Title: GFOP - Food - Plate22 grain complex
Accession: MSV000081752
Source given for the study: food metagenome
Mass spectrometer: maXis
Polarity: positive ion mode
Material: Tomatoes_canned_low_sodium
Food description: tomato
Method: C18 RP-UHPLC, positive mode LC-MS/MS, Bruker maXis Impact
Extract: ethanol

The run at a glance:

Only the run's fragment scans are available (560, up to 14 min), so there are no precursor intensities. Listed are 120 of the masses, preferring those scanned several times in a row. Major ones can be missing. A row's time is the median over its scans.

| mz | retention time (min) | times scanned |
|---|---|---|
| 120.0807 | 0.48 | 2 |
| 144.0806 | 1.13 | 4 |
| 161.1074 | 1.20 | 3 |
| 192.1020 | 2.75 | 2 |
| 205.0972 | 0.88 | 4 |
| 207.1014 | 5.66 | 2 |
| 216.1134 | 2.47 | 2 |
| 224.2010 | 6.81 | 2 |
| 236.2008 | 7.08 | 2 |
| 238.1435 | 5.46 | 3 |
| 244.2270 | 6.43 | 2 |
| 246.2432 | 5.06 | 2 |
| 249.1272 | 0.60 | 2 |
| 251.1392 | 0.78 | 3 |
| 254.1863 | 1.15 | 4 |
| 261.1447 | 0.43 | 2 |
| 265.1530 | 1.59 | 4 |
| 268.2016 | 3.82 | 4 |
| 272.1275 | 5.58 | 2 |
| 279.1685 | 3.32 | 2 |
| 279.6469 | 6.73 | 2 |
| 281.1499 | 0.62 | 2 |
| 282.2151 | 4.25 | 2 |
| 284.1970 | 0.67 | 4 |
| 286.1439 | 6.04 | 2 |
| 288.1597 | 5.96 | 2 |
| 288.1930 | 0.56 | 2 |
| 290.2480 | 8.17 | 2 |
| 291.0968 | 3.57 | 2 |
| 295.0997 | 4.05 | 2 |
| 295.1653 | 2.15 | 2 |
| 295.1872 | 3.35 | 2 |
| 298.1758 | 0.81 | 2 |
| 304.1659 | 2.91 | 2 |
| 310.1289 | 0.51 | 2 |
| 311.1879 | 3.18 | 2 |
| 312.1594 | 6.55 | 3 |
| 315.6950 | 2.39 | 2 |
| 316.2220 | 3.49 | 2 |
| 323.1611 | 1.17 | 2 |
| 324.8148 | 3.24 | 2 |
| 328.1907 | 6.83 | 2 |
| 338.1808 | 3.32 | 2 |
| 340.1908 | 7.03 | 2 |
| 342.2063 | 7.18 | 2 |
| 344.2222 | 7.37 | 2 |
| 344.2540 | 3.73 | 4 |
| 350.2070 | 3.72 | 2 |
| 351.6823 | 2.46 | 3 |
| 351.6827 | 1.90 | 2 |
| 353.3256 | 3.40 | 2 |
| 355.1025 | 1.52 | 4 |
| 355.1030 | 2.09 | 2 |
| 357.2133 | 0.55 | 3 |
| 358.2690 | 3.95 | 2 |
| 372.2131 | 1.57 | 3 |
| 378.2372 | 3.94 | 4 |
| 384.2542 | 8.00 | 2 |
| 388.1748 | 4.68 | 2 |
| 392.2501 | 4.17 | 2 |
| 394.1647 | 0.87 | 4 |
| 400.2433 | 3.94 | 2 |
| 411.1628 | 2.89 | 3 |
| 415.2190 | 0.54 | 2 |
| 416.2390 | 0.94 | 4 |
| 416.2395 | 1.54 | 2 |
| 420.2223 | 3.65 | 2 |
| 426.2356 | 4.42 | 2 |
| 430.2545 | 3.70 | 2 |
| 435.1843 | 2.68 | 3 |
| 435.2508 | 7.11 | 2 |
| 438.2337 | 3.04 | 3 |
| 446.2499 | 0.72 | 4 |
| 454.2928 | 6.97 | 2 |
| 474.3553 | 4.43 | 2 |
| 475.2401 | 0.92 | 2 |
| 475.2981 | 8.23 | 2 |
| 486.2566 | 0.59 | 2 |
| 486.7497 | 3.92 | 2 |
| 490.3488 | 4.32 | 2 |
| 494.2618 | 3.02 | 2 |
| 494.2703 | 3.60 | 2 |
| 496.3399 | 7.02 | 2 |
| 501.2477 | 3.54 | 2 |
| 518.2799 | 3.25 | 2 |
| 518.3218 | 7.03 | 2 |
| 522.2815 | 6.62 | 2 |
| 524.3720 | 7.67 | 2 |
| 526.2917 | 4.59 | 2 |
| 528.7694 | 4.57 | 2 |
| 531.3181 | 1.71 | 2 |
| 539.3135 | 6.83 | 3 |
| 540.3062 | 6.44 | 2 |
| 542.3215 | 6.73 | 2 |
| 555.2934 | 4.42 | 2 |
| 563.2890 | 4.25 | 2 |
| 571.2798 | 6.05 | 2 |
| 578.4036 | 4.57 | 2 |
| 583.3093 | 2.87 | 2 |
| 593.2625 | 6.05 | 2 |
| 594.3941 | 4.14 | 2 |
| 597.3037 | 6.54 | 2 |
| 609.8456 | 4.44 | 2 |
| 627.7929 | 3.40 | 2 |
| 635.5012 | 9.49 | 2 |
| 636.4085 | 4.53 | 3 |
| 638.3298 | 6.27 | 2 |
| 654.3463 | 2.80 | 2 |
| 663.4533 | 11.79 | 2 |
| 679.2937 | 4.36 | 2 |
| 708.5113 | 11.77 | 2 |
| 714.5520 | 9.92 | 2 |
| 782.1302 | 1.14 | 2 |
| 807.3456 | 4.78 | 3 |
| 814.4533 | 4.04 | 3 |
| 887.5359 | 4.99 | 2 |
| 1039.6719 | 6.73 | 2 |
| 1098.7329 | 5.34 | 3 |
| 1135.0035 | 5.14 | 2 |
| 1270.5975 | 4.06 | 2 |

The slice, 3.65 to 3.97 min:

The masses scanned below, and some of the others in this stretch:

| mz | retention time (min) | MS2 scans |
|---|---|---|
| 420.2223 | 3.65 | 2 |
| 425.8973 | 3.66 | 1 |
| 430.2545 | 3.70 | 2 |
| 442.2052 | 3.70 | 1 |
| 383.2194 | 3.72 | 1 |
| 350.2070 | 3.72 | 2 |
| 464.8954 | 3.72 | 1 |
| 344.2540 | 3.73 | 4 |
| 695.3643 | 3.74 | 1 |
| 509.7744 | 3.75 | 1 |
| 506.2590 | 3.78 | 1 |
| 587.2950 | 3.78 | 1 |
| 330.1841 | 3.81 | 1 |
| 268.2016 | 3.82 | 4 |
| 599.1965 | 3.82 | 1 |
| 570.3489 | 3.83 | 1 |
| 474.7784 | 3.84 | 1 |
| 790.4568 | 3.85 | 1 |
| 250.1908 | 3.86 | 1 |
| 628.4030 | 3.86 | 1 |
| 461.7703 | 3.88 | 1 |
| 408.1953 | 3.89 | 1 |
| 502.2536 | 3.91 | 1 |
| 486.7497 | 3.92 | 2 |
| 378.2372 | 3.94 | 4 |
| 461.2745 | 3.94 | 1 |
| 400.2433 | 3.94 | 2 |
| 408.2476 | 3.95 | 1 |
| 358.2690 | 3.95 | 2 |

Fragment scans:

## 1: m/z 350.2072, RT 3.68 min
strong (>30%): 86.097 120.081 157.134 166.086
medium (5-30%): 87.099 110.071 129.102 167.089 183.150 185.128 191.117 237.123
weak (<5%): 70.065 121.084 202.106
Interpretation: Tentatively Ile-Ala-Phe, CCC(C)C(N)C(=O)NC(C)C(=O)NC(Cc1ccccc1)C(=O)O or a related isomer (C18H27N3O4, [M+H]+). Likely class: Polypeptides.
Peak assignments: 237.123 C12H17N2O3+; 202.106 C9H16NO4+; 191.117 C11H15N2O+; 185.128 C9H17N2O2+; 183.150 C10H19N2O+; 166.086 C9H12NO2+; 157.134 C8H17N2O+; 110.071 C5H8N3+; 86.097 C5H12N+; 70.065 C4H8N+

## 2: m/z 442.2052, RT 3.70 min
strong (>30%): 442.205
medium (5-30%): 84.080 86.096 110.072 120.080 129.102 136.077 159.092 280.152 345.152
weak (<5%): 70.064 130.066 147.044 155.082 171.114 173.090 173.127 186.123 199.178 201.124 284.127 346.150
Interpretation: Ion C19H33NNaO9+, likely [M+Na]+ of C19H33NO9; structure open. Likely class: Fatty Acyls. This ion alone may not settle the call.
Peak assignments: 442.205 C19H33NNaO9+ (precursor); 346.150 C15H24NO8+ (loss of C4H9NaO); 345.152 C14H26NaO8+ (loss of C5H7NO); 284.127 C17H18NO3+; 280.152 C13H23NNaO4+; 201.124 C12H18NaO+; 147.044 C9H7O2+; 130.066 C9H8N+; 86.096 C5H12N+; 84.080 C5H10N+

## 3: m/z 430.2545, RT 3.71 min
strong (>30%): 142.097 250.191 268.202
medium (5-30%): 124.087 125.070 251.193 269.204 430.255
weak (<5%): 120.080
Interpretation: Ion C20H36N3O7+, likely [M+H]+ of C20H35N3O7; structure open.
Peak assignments: 430.255 C20H36N3O7+ (precursor); 268.202 C14H26N3O2+; 250.191 C14H24N3O+; 142.097 C6H12N3O+; 125.070 C6H9N2O+; 124.087 C6H10N3+
Ranked candidates for C20H35N3O7 [M+H]+: CCCCCCCC(=O)NC(COC1OC(CO)C(O)C(O)C1O)Cc1cnc[nH]1 (in silico) 0.22; something else 0.78

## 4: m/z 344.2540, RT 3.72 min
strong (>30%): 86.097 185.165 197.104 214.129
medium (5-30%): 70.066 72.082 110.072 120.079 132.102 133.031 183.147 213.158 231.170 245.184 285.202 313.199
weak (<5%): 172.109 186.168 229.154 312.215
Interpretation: Ion C17H34N3O4+, likely [M+H]+ of C17H33N3O4; structure open. Likely class: Polypeptides.
Peak assignments: 231.170 C11H23N2O3+; 229.154 C11H21N2O3+; 213.158 C11H21N2O2+; 197.104 C10H15NO3+•; 185.165 C10H21N2O+; 132.102 C6H14NO2+; 110.072 C5H8N3+; 86.097 C5H12N+; 72.082 C4H10N+; 70.066 C4H8N+

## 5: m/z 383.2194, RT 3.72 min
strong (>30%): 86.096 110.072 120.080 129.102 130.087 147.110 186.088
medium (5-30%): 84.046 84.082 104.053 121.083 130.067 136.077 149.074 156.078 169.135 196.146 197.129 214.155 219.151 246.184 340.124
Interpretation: By mass alone: 86.096 C5H12N+. Often a marker: 86.096 (leucine or isoleucine immonium); isomers are possible.

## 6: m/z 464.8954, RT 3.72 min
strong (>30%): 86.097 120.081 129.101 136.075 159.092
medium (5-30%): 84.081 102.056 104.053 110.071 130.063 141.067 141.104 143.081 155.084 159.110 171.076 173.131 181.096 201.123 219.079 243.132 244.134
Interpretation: By mass alone: 173.131 C13H17+, 159.092 C10H11N2+, 143.081 C6H11N2O2+, 110.071 C5H8N3+, 86.097 C5H12N+, 84.081 C5H10N+. Often a marker: 159.092 (tryptophan immonium), 110.071 (histidine immonium), 86.097 (leucine or isoleucine immonium); isomers are possible.

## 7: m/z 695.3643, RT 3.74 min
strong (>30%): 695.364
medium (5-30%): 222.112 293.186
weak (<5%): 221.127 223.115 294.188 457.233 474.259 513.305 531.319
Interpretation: Ion C37H51N4O9+, likely [M+H]+ of C37H50N4O9; structure open. Likely class: Phenols.
Peak assignments: 695.364 C37H51N4O9+ (precursor); 474.259 C25H36N3O6+; 457.233 C25H33N2O6+; 293.186 C16H25N2O3+; 222.112 C12H16NO3+; 221.127 C12H17N2O2+
Ranked candidates for C37H50N4O9 [M+H]+: NCCCN(CCCCN(CCCNC(=O)CCc1ccc(O)c(O)c1)C(=O)CCc1ccc(O)c(O)c1)C(=O)CCc1ccc(O)c(O)c1 0.19; O=C(CCc1ccc(O)c(O)c1)NCCCNCCCCN(CCCNC(=O)CCc1ccc(O)c(O)c1)C(=O)CCc1ccc(O)c(O)c1 (in silico) 0.19; something else 0.62

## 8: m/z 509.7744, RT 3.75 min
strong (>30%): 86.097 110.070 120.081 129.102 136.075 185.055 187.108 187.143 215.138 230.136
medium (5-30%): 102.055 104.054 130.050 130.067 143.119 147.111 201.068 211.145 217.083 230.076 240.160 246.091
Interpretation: By mass alone: 130.050 C5H8NO3+, 102.055 C4H8NO2+.

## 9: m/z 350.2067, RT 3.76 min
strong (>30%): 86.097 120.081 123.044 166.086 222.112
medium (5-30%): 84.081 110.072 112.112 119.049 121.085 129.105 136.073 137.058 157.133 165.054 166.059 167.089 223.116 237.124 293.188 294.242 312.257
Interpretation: Tentative composition C18H28N3O4+.
Peak assignments: 222.112 C12H16NO3+; 166.086 C9H12NO2+; 165.054 C9H9O3+; 157.133 C8H17N2O+; 123.044 C7H7O2+; 119.049 C8H7O+; 112.112 C7H14N+; 86.097 C5H12N+; 84.081 C5H10N+
Ranked candidates for C18H27N3O4 [M+H]+: Leu-Ala-Phe, CC(C)CC(N)C(=O)NC(C)C(=O)NC(Cc1ccccc1)C(=O)O 0.16; Ala-Leu-Phe, CC(C)CC(NC(=O)C(C)N)C(=O)NC(Cc1ccccc1)C(=O)O 0.12; Ile-Ala-Phe, CCC(C)C(N)C(=O)NC(C)C(=O)NC(Cc1ccccc1)C(=O)O 0.04; Ala-Ile-Phe, CCC(C)C(NC(=O)C(C)N)C(=O)NC(Cc1ccccc1)C(=O)O 0.04; Leu-Phe-Ala, CC(C)CC(N)C(=O)NC(Cc1ccccc1)C(=O)NC(C)C(=O)O 0.03; something else 0.61

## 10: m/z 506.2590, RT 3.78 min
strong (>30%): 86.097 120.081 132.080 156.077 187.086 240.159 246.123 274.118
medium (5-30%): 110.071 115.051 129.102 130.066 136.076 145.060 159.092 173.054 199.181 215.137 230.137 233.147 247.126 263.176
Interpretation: By mass alone: 145.060 C5H9N2O3+, 86.097 C5H12N+. Often a marker: 86.097 (leucine or isoleucine immonium); isomers are possible.

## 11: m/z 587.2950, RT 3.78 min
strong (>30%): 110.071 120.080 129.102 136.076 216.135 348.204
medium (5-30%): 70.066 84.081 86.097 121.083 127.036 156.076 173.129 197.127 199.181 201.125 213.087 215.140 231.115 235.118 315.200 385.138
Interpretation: By mass alone: 156.076 C6H10N3O2+, 136.076 C8H10NO+, 84.081 C5H10N+. Often a marker: 136.076 (tyrosine immonium), 84.081 (lysine or pipecolate immonium); isomers are possible.

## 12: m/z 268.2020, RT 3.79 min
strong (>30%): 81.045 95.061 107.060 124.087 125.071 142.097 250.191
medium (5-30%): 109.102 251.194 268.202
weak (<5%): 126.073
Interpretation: [M+H]+ of C14H25N3O2; best candidate, uncertain: CCCCCCCC(=O)NC(CO)Cc1cnc[nH]1. Likely class: Fatty Acyls.
Peak assignments: 268.202 C14H26N3O2+ (precursor); 250.191 C14H24N3O+ (loss of H2O); 142.097 C6H12N3O+; 125.071 C6H9N2O+; 124.087 C6H10N3+; 109.102 C8H13+; 107.060 C6H7N2+; 95.061 C5H7N2+; 81.045 C4H5N2+
Ranked candidates for C14H25N3O2 [M+H]+: CCCCCCCC(=O)NC(CO)Cc1cnc[nH]1 0.64; something else 0.36

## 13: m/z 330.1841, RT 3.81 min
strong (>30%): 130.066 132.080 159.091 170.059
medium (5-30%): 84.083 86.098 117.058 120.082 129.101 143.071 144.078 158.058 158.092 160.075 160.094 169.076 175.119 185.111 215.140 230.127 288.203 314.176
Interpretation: By mass alone: 132.080 C9H10N+, 130.066 C9H8N+. Often a marker: 130.066 (indole methylene); isomers are possible. Tentative formulas, best first: C15H28N3O3S+ 0.11.

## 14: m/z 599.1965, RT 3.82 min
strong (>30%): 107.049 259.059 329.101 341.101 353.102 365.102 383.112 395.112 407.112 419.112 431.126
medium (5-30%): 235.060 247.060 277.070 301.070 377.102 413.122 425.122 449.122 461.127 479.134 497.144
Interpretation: Likely Phloretin + C-Hex, C-Hex, O=C(CCc1ccc(O)cc1)c1c(O)c(C2OC(CO)C(O)C(O)C2O)c(O)c(C2OC(CO)C(O)C(O)C2O)c1O (C27H34O15, [M+H]+). Likely class: Linear 1,3-diarylpropanoids.
Peak assignments: 497.144 C26H25O10+; 479.134 C26H23O9+; 461.127 C19H25O13+; 449.122 C25H21O8+; 419.112 C24H19O7+; 341.101 C19H17O6+; 329.101 C18H17O6+; 301.070 C16H13O6+; 277.070 C14H13O6+; 259.059 C14H11O5+; 247.060 C13H11O5+; 235.060 C12H11O5+; 107.049 C7H7O+ hydroxybenzyl
Ranked candidates for C27H34O15 [M+H]+: Phloretin + C-Hex, C-Hex, O=C(CCc1ccc(O)cc1)c1c(O)c(C2OC(CO)C(O)C(O)C2O)c(O)c(C2OC(CO)C(O)C(O)C2O)c1O 0.76; O=C(CCc1cc(C2OC(CO)C(O)C(O)C2O)c(O)c(C2OC(CO)C(O)C(O)C2O)c1)c1c(O)cc(O)cc1O 0.04; something else 0.20

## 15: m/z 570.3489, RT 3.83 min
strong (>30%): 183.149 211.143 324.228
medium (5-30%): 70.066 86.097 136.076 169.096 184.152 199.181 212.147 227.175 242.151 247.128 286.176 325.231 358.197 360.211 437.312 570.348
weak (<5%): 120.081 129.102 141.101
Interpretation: Ion C27H48N5O8+, likely [M+H]+ of C27H47N5O8; structure open.
Peak assignments: 570.348 C27H48N5O8+ (precursor); 360.211 C16H30N3O6+; 358.197 C16H28N3O6+; 324.228 C17H30N3O3+; 286.176 C13H24N3O4+; 247.128 C10H19N2O5+; 227.175 C12H23N2O2+; 211.143 C11H19N2O2+; 199.181 C11H23N2O+; 183.149 C10H19N2O+; 169.096 C8H13N2O2+; 141.101 C7H13N2O+; 136.076 C8H10NO+; 86.097 C5H12N+; 70.066 C4H8N+
Ranked candidates for C27H47N5O8 [M+H]+: CCC(C)C(NC(=O)C1CCCN1)C(=O)NC(C(=O)NC(C(=O)NC(CCC(=O)O)C(=O)O)C(C)C)C(C)CC 0.22; CC(C)CC(NC(=O)C(CC(C)C)NC(=O)C1CCCN1C(=O)C(N)C(C)C)C(=O)NC(CCC(=O)O)C(=O)O 0.05; something else 0.73

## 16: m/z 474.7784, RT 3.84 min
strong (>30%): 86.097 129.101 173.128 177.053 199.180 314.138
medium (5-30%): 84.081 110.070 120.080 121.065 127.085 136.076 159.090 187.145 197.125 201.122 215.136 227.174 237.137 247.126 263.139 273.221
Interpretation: By mass alone: 136.076 C8H10NO+, 121.065 C8H9O+, 86.097 C5H12N+, 84.081 C5H10N+. Often a marker: 136.076 (tyrosine immonium), 86.097 (leucine or isoleucine immonium), 84.081 (lysine or pipecolate immonium); isomers are possible.

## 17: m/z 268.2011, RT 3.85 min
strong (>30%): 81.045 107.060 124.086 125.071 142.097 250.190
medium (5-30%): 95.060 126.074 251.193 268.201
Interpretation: [M+H]+ of C14H25N3O2; best candidate, uncertain: CCCCCCCC(=O)NC(CO)Cc1cnc[nH]1.
Peak assignments: 268.201 C14H26N3O2+ (precursor); 250.190 C14H24N3O+ (loss of H2O); 142.097 C6H12N3O+; 125.071 C6H9N2O+; 124.086 C6H10N3+; 107.060 C6H7N2+; 95.060 C5H7N2+; 81.045 C4H5N2+
Ranked candidates for C14H25N3O2 [M+H]+: CCCCCCCC(=O)NC(CO)Cc1cnc[nH]1 0.64; something else 0.36

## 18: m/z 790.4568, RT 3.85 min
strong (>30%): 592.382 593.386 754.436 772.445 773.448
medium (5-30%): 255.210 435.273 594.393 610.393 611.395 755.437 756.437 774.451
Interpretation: Neutral losses: H2O to 772.445, 2 H2O to 754.436, C6H12O6 to 610.393.

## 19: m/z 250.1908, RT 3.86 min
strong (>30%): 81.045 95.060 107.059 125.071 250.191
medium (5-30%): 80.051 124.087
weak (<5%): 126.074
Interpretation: Elutes with scan 12, and together they fit one molecule, C14H25N3O2, as [M+H]+ there and [M+H-H2O]+ here. That would make the ion C14H24N3O+.
Peak assignments: 250.191 C14H24N3O+ (precursor); 125.071 C6H9N2O+; 124.087 C6H10N3+; 107.059 C6H7N2+; 95.060 C5H7N2+; 81.045 C4H5N2+

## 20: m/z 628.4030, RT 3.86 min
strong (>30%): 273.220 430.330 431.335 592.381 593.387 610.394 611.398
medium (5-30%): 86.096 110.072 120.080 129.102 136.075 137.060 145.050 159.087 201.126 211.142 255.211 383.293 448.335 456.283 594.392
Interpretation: Neutral losses: 2 H2O to 592.381. By mass alone: 86.096 C5H12N+. Often a marker: 86.096 (leucine or isoleucine immonium); isomers are possible.

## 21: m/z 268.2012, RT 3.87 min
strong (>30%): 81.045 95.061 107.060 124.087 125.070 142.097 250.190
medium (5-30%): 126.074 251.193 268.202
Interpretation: [M+H]+ of C14H25N3O2; best candidate, uncertain: CCCCCCCC(=O)NC(CO)Cc1cnc[nH]1. Likely class: Fatty Acyls.
Peak assignments: 268.202 C14H26N3O2+ (precursor); 250.190 C14H24N3O+ (loss of H2O); 142.097 C6H12N3O+; 125.070 C6H9N2O+; 124.087 C6H10N3+; 107.060 C6H7N2+; 95.061 C5H7N2+; 81.045 C4H5N2+
Ranked candidates for C14H25N3O2 [M+H]+: CCCCCCCC(=O)NC(CO)Cc1cnc[nH]1 0.64; something else 0.36

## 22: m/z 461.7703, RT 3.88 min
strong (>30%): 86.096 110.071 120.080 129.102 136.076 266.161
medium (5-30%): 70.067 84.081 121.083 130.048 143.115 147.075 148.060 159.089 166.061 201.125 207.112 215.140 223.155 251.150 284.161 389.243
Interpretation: By mass alone: 136.076 C8H10NO+, 86.096 C5H12N+, 84.081 C5H10N+. Often a marker: 136.076 (tyrosine immonium), 86.096 (leucine or isoleucine immonium); isomers are possible.

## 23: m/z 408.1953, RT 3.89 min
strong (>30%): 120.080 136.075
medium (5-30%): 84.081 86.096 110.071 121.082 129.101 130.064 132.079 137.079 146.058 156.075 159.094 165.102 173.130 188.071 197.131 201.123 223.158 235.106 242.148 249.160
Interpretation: By mass alone: 165.102 C9H13N2O+, 130.064 C9H8N+, 110.071 C5H8N3+, 86.096 C5H12N+, 84.081 C5H10N+. Often a marker: 110.071 (histidine immonium), 86.096 (leucine or isoleucine immonium); isomers are possible.

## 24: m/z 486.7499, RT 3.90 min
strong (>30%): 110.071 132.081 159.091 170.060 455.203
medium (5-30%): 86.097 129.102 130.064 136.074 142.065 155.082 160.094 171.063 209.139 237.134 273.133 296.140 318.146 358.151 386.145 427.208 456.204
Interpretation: By mass alone: 159.091 C10H11N2+, 142.065 C10H8N+, 132.081 C9H10N+, 130.064 C9H8N+, 86.097 C5H12N+. Often a marker: 159.091 (tryptophan immonium), 130.064 (indole methylene); isomers are possible.

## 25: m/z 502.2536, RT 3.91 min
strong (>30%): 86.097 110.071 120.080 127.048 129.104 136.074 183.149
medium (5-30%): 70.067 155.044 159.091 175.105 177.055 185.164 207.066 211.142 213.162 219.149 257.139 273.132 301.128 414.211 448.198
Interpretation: By mass alone: 159.091 C10H11N2+, 155.044 C6H7N2O3+, 86.097 C5H12N+. Often a marker: 159.091 (tryptophan immonium), 86.097 (leucine or isoleucine immonium); isomers are possible.

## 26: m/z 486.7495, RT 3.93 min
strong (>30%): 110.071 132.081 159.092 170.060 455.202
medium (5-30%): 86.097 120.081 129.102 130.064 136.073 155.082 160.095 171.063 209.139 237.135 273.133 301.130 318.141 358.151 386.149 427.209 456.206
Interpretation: By mass alone: 159.092 C10H11N2+, 132.081 C9H10N+, 130.064 C9H8N+. Often a marker: 159.092 (tryptophan immonium), 130.064 (indole methylene); isomers are possible.

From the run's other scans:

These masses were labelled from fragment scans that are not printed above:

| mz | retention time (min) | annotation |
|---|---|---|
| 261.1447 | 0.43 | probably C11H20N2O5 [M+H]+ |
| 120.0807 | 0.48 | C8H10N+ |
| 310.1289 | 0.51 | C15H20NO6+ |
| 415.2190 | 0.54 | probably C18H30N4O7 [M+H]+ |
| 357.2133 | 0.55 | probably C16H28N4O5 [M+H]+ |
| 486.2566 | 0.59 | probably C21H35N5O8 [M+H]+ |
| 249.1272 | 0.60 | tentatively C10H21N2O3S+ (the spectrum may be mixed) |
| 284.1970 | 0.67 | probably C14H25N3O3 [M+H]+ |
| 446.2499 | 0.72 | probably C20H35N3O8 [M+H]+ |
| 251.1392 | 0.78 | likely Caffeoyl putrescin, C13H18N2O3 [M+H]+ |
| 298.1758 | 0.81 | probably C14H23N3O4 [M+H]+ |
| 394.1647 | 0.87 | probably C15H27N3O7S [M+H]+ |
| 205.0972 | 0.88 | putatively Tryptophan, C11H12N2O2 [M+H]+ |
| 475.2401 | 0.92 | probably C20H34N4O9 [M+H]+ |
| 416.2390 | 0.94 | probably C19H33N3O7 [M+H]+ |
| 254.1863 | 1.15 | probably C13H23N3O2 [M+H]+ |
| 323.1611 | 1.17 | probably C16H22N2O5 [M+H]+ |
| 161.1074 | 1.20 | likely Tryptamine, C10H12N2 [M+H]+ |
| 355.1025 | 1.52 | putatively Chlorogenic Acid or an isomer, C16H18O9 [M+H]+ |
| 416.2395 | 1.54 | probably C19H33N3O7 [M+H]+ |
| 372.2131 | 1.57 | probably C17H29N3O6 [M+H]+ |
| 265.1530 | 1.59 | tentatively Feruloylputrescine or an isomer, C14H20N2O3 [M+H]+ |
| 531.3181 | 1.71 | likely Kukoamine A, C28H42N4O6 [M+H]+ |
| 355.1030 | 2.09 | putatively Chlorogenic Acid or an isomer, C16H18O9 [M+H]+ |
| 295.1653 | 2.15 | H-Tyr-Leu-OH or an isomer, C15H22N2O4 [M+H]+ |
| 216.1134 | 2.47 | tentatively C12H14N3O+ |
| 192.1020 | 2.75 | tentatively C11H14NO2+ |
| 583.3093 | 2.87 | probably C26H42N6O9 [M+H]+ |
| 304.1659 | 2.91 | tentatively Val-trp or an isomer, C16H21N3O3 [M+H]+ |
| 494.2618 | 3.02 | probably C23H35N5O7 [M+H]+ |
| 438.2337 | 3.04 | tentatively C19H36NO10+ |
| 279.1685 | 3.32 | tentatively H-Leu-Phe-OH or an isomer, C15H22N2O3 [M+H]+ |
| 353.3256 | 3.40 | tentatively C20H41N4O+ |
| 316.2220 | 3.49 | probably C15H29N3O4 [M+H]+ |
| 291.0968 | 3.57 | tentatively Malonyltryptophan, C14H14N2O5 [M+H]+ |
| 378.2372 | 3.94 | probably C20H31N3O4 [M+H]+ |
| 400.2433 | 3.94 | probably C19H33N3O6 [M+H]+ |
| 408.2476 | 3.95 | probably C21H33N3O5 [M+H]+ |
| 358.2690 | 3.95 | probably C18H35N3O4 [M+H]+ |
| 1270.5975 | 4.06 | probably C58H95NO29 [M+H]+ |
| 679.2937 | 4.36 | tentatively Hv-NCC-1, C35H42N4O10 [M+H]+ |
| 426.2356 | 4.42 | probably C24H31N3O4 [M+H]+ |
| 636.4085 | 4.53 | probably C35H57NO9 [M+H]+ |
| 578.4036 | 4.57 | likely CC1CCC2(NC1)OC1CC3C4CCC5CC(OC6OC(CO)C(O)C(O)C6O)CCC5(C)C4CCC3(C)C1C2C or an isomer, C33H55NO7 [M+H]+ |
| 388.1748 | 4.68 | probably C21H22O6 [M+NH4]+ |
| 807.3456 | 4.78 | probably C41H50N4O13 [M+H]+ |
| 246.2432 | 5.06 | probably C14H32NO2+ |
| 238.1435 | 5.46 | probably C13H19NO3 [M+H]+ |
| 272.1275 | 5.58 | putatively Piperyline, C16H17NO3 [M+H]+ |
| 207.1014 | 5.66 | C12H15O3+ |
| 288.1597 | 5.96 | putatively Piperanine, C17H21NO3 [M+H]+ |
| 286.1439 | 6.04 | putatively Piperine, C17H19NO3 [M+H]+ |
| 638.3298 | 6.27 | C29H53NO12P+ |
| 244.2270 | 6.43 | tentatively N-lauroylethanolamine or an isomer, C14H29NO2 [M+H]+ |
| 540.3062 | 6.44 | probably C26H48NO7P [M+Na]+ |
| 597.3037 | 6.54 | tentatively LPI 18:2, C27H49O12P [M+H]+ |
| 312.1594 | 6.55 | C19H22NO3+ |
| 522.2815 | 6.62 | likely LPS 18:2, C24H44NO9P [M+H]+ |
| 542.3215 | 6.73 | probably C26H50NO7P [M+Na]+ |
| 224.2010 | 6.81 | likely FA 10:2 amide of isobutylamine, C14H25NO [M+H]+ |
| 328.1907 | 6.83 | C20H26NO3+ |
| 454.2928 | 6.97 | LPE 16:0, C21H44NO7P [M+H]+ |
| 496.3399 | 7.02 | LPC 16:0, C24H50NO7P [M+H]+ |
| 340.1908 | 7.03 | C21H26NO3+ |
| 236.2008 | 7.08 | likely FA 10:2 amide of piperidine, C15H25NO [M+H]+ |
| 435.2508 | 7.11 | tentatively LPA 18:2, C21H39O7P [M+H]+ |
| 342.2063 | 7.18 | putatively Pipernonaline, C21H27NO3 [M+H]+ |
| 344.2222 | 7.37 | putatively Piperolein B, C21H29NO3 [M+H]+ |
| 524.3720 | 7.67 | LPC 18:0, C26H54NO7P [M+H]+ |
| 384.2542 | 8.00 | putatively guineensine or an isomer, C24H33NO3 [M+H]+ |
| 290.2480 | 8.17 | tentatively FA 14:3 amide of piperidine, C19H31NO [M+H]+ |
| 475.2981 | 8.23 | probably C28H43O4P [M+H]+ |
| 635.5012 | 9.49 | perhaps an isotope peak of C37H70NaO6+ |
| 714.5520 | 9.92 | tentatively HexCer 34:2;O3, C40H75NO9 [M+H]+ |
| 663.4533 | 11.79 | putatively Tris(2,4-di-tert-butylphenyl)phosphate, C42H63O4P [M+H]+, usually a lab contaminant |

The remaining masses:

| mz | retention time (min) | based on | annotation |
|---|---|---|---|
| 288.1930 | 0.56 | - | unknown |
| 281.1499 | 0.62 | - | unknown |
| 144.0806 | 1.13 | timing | probably [M+H-NH3]+ of the molecule that gives 161.1074 (likely Tryptamine) |
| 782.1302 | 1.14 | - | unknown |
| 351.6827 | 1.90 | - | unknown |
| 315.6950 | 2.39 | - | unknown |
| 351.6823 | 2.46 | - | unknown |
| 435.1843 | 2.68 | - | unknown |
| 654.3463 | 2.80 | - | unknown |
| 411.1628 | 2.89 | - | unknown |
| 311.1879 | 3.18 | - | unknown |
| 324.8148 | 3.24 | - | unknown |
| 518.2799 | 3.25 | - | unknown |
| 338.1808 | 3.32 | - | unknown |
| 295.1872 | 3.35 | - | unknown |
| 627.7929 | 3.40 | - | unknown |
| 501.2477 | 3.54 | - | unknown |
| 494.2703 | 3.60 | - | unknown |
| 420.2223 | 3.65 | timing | probably [M+H]+ of the molecule that gives 442.2052 (C19H33NO9) |
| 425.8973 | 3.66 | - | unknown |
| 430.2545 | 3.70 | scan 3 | probably C20H35N3O7 [M+H]+ |
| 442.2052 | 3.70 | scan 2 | probably C19H33NO9 [M+Na]+ |
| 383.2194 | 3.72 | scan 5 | unknown |
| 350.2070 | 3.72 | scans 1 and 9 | tentatively Ile-Ala-Phe or an isomer, C18H27N3O4 [M+H]+ |
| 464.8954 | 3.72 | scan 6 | unknown |
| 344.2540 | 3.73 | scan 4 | probably C17H33N3O4 [M+H]+ |
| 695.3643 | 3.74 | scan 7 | probably C37H50N4O9 [M+H]+ |
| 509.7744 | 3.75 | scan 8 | unknown |
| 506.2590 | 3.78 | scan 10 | unknown |
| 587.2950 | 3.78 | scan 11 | unknown |
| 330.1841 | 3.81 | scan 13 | unknown |
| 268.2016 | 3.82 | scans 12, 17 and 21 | tentatively CCCCCCCC(=O)NC(CO)Cc1cnc[nH]1, C14H25N3O2 [M+H]+ |
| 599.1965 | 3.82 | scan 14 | likely Phloretin + C-Hex, C-Hex, C27H34O15 [M+H]+ |
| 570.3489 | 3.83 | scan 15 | probably C27H47N5O8 [M+H]+ |
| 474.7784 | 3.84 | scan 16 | unknown |
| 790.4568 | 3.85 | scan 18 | unknown |
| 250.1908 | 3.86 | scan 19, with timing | probably [M+H-H2O]+ of the molecule that gives 268.2016 (tentatively CCCCCCCC(=O)NC(CO)Cc1cnc[nH]1) |
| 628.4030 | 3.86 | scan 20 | unknown |
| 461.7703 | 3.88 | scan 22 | unknown |
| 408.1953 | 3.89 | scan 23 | unknown |
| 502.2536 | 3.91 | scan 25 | unknown |
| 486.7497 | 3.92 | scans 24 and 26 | unknown |
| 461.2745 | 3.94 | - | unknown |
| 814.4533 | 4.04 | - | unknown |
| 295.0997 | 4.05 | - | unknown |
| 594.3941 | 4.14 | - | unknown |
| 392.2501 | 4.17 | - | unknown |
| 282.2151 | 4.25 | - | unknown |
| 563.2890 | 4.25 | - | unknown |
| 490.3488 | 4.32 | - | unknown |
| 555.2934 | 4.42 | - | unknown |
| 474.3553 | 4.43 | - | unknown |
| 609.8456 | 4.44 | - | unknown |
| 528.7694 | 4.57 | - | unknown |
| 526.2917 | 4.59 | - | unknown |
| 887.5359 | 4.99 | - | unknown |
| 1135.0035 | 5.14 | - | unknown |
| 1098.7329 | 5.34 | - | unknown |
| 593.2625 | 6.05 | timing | probably [2M+Na]+ of the molecule that gives 286.1439 (putatively Piperine) |
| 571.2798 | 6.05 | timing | probably [2M+H]+ of the molecule that gives 286.1439 (putatively Piperine) |
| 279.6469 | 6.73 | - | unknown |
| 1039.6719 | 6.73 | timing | probably [2M+H]+ of the molecule that gives 542.3215 (C26H50NO7P) |
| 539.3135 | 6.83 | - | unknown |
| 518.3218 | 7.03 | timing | probably [M+Na]+ of the molecule that gives 496.3399 (LPC 16:0) |
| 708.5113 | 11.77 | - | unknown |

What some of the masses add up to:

- At 1.20 min, 2 masses probably come from one molecule, likely Tryptamine (C10H12N2): 161.1074 [M+H]+ and 144.0806 [M+H-NH3]+.
- At 3.70 min, 2 masses probably come from one molecule, C19H33NO9: 442.2052 [M+Na]+ and 420.2223 [M+H]+.
- At 3.82 min, 2 masses probably come from one molecule, tentatively CCCCCCCC(=O)NC(CO)Cc1cnc[nH]1 (C14H25N3O2): 268.2016 [M+H]+ and 250.1908 [M+H-H2O]+.
- At 6.04 min, 3 masses probably come from one molecule, putatively Piperine (C17H19NO3): 286.1439 [M+H]+, 571.2798 [2M+H]+ and 593.2625 [2M+Na]+.
- At 6.73 min, 2 masses probably come from one molecule, C26H50NO7P: 542.3215 [M+Na]+ and 1039.6719 [2M+H]+.
- At 7.02 min, 2 masses probably come from one molecule, LPC 16:0 (C24H50NO7P): 496.3399 [M+H]+ and 518.3218 [M+Na]+.